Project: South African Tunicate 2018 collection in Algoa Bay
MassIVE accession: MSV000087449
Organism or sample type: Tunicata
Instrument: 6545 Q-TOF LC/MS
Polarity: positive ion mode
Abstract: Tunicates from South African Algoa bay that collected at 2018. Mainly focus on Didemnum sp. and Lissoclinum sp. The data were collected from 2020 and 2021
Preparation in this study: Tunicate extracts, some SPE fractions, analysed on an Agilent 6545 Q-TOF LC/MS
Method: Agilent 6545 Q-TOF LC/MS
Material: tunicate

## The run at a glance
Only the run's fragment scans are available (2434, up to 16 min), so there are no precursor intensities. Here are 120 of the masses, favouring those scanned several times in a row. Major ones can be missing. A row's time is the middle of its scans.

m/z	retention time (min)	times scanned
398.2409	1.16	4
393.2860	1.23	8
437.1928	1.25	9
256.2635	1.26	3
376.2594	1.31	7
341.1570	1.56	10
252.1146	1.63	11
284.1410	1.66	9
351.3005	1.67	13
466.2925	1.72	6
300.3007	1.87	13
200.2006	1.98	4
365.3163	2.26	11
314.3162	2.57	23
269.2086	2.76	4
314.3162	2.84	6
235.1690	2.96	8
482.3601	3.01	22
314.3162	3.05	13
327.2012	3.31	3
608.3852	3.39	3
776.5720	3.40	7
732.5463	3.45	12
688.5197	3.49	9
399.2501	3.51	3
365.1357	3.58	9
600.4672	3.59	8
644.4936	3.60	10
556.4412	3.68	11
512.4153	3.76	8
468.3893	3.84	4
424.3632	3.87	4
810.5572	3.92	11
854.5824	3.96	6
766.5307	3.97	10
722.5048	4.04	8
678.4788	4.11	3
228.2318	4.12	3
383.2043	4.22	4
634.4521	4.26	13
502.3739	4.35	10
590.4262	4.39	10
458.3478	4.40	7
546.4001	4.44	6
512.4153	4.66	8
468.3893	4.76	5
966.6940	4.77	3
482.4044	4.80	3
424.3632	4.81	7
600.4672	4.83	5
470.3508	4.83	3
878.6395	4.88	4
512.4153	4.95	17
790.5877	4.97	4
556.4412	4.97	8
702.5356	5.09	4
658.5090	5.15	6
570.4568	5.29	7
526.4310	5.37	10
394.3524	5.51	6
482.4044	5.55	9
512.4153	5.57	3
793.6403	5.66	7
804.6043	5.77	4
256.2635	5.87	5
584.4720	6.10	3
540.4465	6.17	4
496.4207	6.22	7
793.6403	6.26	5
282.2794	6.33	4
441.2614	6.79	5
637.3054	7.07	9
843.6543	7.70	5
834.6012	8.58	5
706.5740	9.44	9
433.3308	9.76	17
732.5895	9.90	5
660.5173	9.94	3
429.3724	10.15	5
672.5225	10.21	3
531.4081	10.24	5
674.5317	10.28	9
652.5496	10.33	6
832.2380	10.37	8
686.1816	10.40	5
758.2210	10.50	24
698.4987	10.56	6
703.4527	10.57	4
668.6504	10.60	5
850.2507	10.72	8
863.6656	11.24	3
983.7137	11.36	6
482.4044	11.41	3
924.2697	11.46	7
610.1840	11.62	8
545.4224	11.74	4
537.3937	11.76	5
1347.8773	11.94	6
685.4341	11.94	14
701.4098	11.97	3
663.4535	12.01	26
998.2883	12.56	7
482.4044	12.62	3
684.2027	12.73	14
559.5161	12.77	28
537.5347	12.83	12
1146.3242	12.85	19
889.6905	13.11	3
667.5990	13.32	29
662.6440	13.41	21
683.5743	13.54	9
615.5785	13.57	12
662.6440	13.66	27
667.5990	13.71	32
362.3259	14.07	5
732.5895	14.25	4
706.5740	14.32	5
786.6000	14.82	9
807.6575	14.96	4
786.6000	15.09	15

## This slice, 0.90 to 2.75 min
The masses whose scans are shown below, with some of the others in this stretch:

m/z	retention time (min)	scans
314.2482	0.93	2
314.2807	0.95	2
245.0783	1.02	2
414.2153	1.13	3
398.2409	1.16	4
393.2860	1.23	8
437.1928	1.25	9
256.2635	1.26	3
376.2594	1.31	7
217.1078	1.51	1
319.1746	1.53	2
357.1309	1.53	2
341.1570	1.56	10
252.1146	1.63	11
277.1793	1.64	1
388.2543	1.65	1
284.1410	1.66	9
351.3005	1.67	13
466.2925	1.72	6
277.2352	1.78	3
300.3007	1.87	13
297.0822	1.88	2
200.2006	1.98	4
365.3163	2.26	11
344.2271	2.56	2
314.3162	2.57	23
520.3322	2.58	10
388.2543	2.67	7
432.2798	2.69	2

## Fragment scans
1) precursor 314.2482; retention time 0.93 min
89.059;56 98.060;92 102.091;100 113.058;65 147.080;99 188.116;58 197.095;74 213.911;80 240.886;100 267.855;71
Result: Low-mass fragments fit 89.059 C4H9O2+. Often a marker: 89.059 (polyethylene glycol unit); isomers are possible. No confident formula. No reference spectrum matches.

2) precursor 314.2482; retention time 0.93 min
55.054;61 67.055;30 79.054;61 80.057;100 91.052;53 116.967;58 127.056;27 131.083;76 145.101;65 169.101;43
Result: Tentative composition C21H32NO+. Some main peaks are unassigned, so the spectrum may be mixed.

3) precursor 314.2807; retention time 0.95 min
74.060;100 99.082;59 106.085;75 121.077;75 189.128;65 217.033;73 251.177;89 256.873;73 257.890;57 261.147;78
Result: Low-mass fragments fit 106.085 C4H12NO2+, 74.060 C3H8NO+. No confident formula. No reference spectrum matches.

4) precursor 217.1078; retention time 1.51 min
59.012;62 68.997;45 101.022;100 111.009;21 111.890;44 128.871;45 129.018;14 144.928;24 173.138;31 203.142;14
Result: Low-mass fragments fit 101.022 C4H5O3+, 59.012 C2H3O2+. Ranked ion formulas (unconfirmed): C10H17O5+, score 0.36. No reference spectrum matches.

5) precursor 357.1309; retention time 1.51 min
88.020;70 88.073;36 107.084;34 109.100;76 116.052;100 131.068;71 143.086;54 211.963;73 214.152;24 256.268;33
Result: Composition C15H26KO7+; not identified further. Another ion of the same compound would help confirm this. Some main peaks are unassigned, so the spectrum may be mixed.

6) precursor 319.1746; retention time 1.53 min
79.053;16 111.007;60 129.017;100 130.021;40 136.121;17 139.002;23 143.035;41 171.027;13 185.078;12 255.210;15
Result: Ion C15H27O7+, likely [M+H]+ of C15H26O7; structure open. Likely class: Carboxylic acids and derivatives.
Peak assignments: 143.035 = C6H7O4+; 129.017 = C5H5O4+; 111.007 = C5H3O3+
Ranked candidates for C15H26O7 [M+H]+: 0.19 tripropyl 2-hydroxypropane-1,2,3-tricarboxylate, CCCOC(=O)CC(O)(CC(=O)OCCC)C(=O)OCCC; 0.04 CCCCOC(=O)CC(O)(CC(=O)OC)C(=O)OCCCC (in silico); 0.04 CCCCCCCCOC(=O)CC(O)(CC(=O)OC)C(=O)O; 0.73 not listed

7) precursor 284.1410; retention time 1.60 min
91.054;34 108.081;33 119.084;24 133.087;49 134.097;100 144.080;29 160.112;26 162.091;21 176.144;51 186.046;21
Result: [M+H]+ of C15H22ClNO2; best candidate, uncertain: Metolachlor, CCc1cccc(C)c1N(C(=O)CCl)C(C)COC. Likely class: Benzene and substituted derivatives.
Peak assignments: 176.144 = C12H18N+; 162.091 = C10H12NO+; 160.112 = C11H14N+; 144.080 = C10H10N+; 134.097 = C9H12N+; 108.081 = C7H10N+; 91.054 = C7H7+
Ranked candidates for C15H22ClNO2 [M+H]+: 0.56 Metolachlor, CCc1cccc(C)c1N(C(=O)CCl)C(C)COC; 0.16 C=C(OCl)N(c1c(C)cccc1CC)C(C)COC; 0.04 2-chloro-N-(2,6-diethylphenyl)-N-(1-methoxyethyl)acetamide, CCc1cccc(CC)c1N(C(=O)CCl)C(C)OC; 0.04 CCc1cccc(C)c1N(CC(C)OC)C(=O)CCl; 0.20 not listed

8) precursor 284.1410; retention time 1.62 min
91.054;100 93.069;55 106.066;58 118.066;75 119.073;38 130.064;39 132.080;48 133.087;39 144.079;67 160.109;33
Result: [M+H]+ of C15H22ClNO2; best candidate, uncertain: Metolachlor, CCc1cccc(C)c1N(C(=O)CCl)C(C)COC.

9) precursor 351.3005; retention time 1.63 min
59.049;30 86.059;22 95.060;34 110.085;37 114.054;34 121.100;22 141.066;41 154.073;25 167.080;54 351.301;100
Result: Low-mass fragments fit 141.066 C6H9N2O2+, 114.054 C5H8NO2+, 95.060 C5H7N2+, 86.059 C4H8NO+, 59.049 C3H7O+. No confident formula. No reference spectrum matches.

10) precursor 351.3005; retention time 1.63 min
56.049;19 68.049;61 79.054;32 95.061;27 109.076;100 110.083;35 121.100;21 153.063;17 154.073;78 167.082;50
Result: Tentative composition C21H39N2O2+.
Peak assignments: 167.082 = C8H11N2O2+; 154.073 = C7H10N2O2+•; 109.076 = C6H9N2+; 79.054 = C6H7+; 68.049 = C4H6N+; 56.049 = C3H6N+

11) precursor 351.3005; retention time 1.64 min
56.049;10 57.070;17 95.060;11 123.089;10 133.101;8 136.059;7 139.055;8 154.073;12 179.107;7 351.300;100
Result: Low-mass fragments fit 139.055 C11H7+, 133.101 C10H13+, 95.060 C5H7N2+, 57.070 C4H9+, 56.049 C3H6N+. Ranked ion formulas (unconfirmed): C21H39N2O2+, score 0.32. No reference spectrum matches.

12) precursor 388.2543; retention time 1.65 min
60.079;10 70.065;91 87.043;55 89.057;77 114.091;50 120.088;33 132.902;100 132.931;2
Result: Tentative composition C16H38NO9+. Some main peaks are unassigned, so the spectrum may be mixed.

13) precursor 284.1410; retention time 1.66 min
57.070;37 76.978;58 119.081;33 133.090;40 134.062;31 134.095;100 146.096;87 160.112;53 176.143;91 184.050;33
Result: [M+H]+ of C15H22ClNO2; best candidate, uncertain: Metolachlor, CCc1cccc(C)c1N(C(=O)CCl)C(C)COC.

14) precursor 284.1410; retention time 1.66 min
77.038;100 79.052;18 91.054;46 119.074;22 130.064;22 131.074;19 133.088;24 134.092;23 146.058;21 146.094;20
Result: [M+H]+ of C15H22ClNO2, probably Metolachlor, CCc1cccc(C)c1N(C(=O)CCl)C(C)COC. Likely class: Benzene and substituted derivatives.
Peak assignments: 131.074 = C9H9N+•; 130.064 = C9H8N+; 119.074 = C8H9N+•; 91.054 = C7H7+ benzyl/tropylium; 77.038 = C6H5+ phenyl
Ranked candidates for C15H22ClNO2 [M+H]+: 0.87 Metolachlor, CCc1cccc(C)c1N(C(=O)CCl)C(C)COC; 0.13 not listed

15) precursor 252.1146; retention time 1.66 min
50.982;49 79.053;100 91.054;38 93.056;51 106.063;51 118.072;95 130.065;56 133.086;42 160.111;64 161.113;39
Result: Tentative composition C13H19NO2P+. A better scan would help confirm this. Some main peaks are unassigned, so the spectrum may be mixed.

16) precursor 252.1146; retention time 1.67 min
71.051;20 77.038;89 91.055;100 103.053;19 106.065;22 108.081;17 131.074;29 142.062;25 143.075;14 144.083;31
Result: Tentative composition C13H19NO2P+. A better scan would help confirm this.

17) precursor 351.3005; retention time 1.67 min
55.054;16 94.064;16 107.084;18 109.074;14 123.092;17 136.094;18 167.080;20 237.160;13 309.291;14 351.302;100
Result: Mass differences fit C2H2O to 309.291. Low-mass fragments fit 123.092 C7H11N2+, 55.054 C4H7+. No confident formula. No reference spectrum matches.

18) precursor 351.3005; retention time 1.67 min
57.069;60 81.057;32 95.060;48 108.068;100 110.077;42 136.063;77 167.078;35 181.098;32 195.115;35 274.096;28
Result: Low-mass fragments fit 95.060 C5H7N2+. No confident formula. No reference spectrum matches.

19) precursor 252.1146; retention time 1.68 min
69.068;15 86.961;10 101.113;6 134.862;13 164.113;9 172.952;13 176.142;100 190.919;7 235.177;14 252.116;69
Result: Composition C14H19ClNO+; not identified further. May be an in-source fragment.

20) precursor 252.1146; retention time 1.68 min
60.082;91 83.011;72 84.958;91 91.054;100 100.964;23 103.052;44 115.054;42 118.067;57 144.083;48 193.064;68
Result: Tentative composition C13H19NO2P+. A better scan would help confirm this. Some main peaks are unassigned, so the spectrum may be mixed.

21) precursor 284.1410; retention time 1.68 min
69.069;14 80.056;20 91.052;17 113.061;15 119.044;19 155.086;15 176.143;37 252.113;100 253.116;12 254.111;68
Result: Composition C15H23ClNO2+; not identified further. A better scan would help confirm this.

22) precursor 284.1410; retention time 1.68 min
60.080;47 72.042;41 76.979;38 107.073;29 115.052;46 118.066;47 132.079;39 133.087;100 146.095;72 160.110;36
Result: Composition C15H23ClNO2+; not identified further.

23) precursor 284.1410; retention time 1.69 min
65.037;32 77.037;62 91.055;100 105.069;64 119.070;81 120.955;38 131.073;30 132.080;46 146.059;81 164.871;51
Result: Best structure, with high confidence: Metolachlor, CCc1cccc(C)c1N(C(=O)CCl)C(C)COC (C15H22ClNO2, [M+H]+).

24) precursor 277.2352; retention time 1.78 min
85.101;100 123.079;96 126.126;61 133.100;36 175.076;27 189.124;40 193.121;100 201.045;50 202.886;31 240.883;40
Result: No confident formula. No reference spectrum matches.

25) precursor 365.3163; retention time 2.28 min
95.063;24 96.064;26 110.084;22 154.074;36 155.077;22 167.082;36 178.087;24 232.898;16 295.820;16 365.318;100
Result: Tentative composition C22H41N2O2+. A better scan would help confirm this.

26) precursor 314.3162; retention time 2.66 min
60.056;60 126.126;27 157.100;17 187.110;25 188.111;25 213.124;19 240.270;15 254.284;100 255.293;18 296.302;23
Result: Ranked ion formulas (unconfirmed): C18H40N3O+, score 0.61. The first would be C18H39N3O as [M+H]+. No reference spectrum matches.

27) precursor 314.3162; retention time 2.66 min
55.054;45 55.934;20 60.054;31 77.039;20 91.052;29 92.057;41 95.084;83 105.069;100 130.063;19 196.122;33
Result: Low-mass fragments fit 105.069 C8H9+, 77.039 C6H5+, 55.054 C4H7+. No confident formula. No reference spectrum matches.

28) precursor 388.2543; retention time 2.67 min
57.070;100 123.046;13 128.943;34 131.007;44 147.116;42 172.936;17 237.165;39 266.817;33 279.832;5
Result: Composition C16H38NO9+; not identified further. A better scan would help confirm this. Some main peaks are unassigned, so the spectrum may be mixed.

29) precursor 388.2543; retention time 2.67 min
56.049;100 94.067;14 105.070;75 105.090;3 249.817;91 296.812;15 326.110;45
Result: Composition C16H38NO9+; not identified further. Likely class: Organooxygen compounds. A better scan would help confirm this.
Peak assignments: 105.070 = C8H9+

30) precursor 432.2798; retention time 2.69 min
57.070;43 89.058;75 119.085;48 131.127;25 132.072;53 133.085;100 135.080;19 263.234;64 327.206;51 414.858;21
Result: Tentative composition C18H42NO10+. A better scan would help confirm this.

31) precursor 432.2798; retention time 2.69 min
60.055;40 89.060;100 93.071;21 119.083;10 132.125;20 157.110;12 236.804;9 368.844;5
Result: Tentative composition C18H42NO10+. A better scan would help confirm this.
Peak assignments: 93.071 = C7H9+; 89.060 = C4H9O2+

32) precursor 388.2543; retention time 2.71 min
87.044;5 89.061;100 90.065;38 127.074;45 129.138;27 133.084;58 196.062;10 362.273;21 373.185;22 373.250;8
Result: Tentative composition C16H38NO9+. Some main peaks are unassigned, so the spectrum may be mixed.

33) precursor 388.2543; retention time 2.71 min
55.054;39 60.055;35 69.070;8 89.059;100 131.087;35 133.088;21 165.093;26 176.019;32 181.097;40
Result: Tentative composition C16H38NO9+.

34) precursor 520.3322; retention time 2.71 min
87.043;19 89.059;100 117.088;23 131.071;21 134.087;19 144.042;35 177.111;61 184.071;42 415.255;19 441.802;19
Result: Low-mass fragments fit 131.071 C6H11O3+, 89.059 C4H9O2+. Often a marker: 89.059 (polyethylene glycol unit); isomers are possible. No confident formula. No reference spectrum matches.

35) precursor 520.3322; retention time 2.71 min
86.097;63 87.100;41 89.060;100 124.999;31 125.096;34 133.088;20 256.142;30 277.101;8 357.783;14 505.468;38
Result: Tentative composition C22H50NO12+.
Peak assignments: 125.096 = C8H13O+; 89.060 = C4H9O2+

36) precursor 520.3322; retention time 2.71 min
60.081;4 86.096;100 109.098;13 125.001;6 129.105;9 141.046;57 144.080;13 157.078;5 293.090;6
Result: Tentative composition C22H50NO12+. A better scan would help confirm this.

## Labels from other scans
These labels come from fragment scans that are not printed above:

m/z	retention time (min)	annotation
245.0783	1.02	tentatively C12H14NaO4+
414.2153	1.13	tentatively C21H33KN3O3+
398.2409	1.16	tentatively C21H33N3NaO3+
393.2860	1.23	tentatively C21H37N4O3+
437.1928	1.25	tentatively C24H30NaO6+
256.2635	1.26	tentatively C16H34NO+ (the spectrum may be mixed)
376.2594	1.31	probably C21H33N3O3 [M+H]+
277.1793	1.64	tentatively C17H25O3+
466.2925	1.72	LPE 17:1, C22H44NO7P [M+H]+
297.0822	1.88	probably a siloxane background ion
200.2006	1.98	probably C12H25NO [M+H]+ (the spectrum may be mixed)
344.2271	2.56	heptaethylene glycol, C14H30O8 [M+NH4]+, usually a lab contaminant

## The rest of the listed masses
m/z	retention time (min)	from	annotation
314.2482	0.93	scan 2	tentatively C21H32NO+ (the spectrum may be mixed)
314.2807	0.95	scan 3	unknown
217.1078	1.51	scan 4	unknown
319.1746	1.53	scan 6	probably C15H26O7 [M+H]+
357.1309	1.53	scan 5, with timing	probably [M+K]+ of the molecule that gives 319.1746 (C15H26O7)
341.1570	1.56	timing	probably [M+Na]+ of the molecule that gives 319.1746 (C15H26O7)
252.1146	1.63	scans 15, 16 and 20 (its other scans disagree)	tentatively C13H19NO2P+ (the spectrum may be mixed)
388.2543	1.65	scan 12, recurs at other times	tentatively C16H38NO9+ (the spectrum may be mixed) (perhaps background, or a peak's tail)
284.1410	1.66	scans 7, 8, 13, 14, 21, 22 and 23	likely Metolachlor, C15H22ClNO2 [M+H]+
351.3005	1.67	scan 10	tentatively C21H39N2O2+
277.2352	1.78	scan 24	unknown
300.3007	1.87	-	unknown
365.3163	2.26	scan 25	tentatively C22H41N2O2+
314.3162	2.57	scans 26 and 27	unknown
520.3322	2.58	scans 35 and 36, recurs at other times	tentatively C22H50NO12+ (perhaps background, or a peak's tail)
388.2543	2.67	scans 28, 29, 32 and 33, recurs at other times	probably C16H38NO9+ (the spectrum may be mixed) (perhaps background, or a peak's tail)
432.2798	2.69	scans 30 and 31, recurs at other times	tentatively C18H42NO10+ (perhaps background, or a peak's tail)

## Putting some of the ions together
- At 1.53 min, 3 masses probably come from one molecule, C15H26O7: 319.1746 [M+H]+, 341.1570 [M+Na]+ and 357.1309 [M+K]+.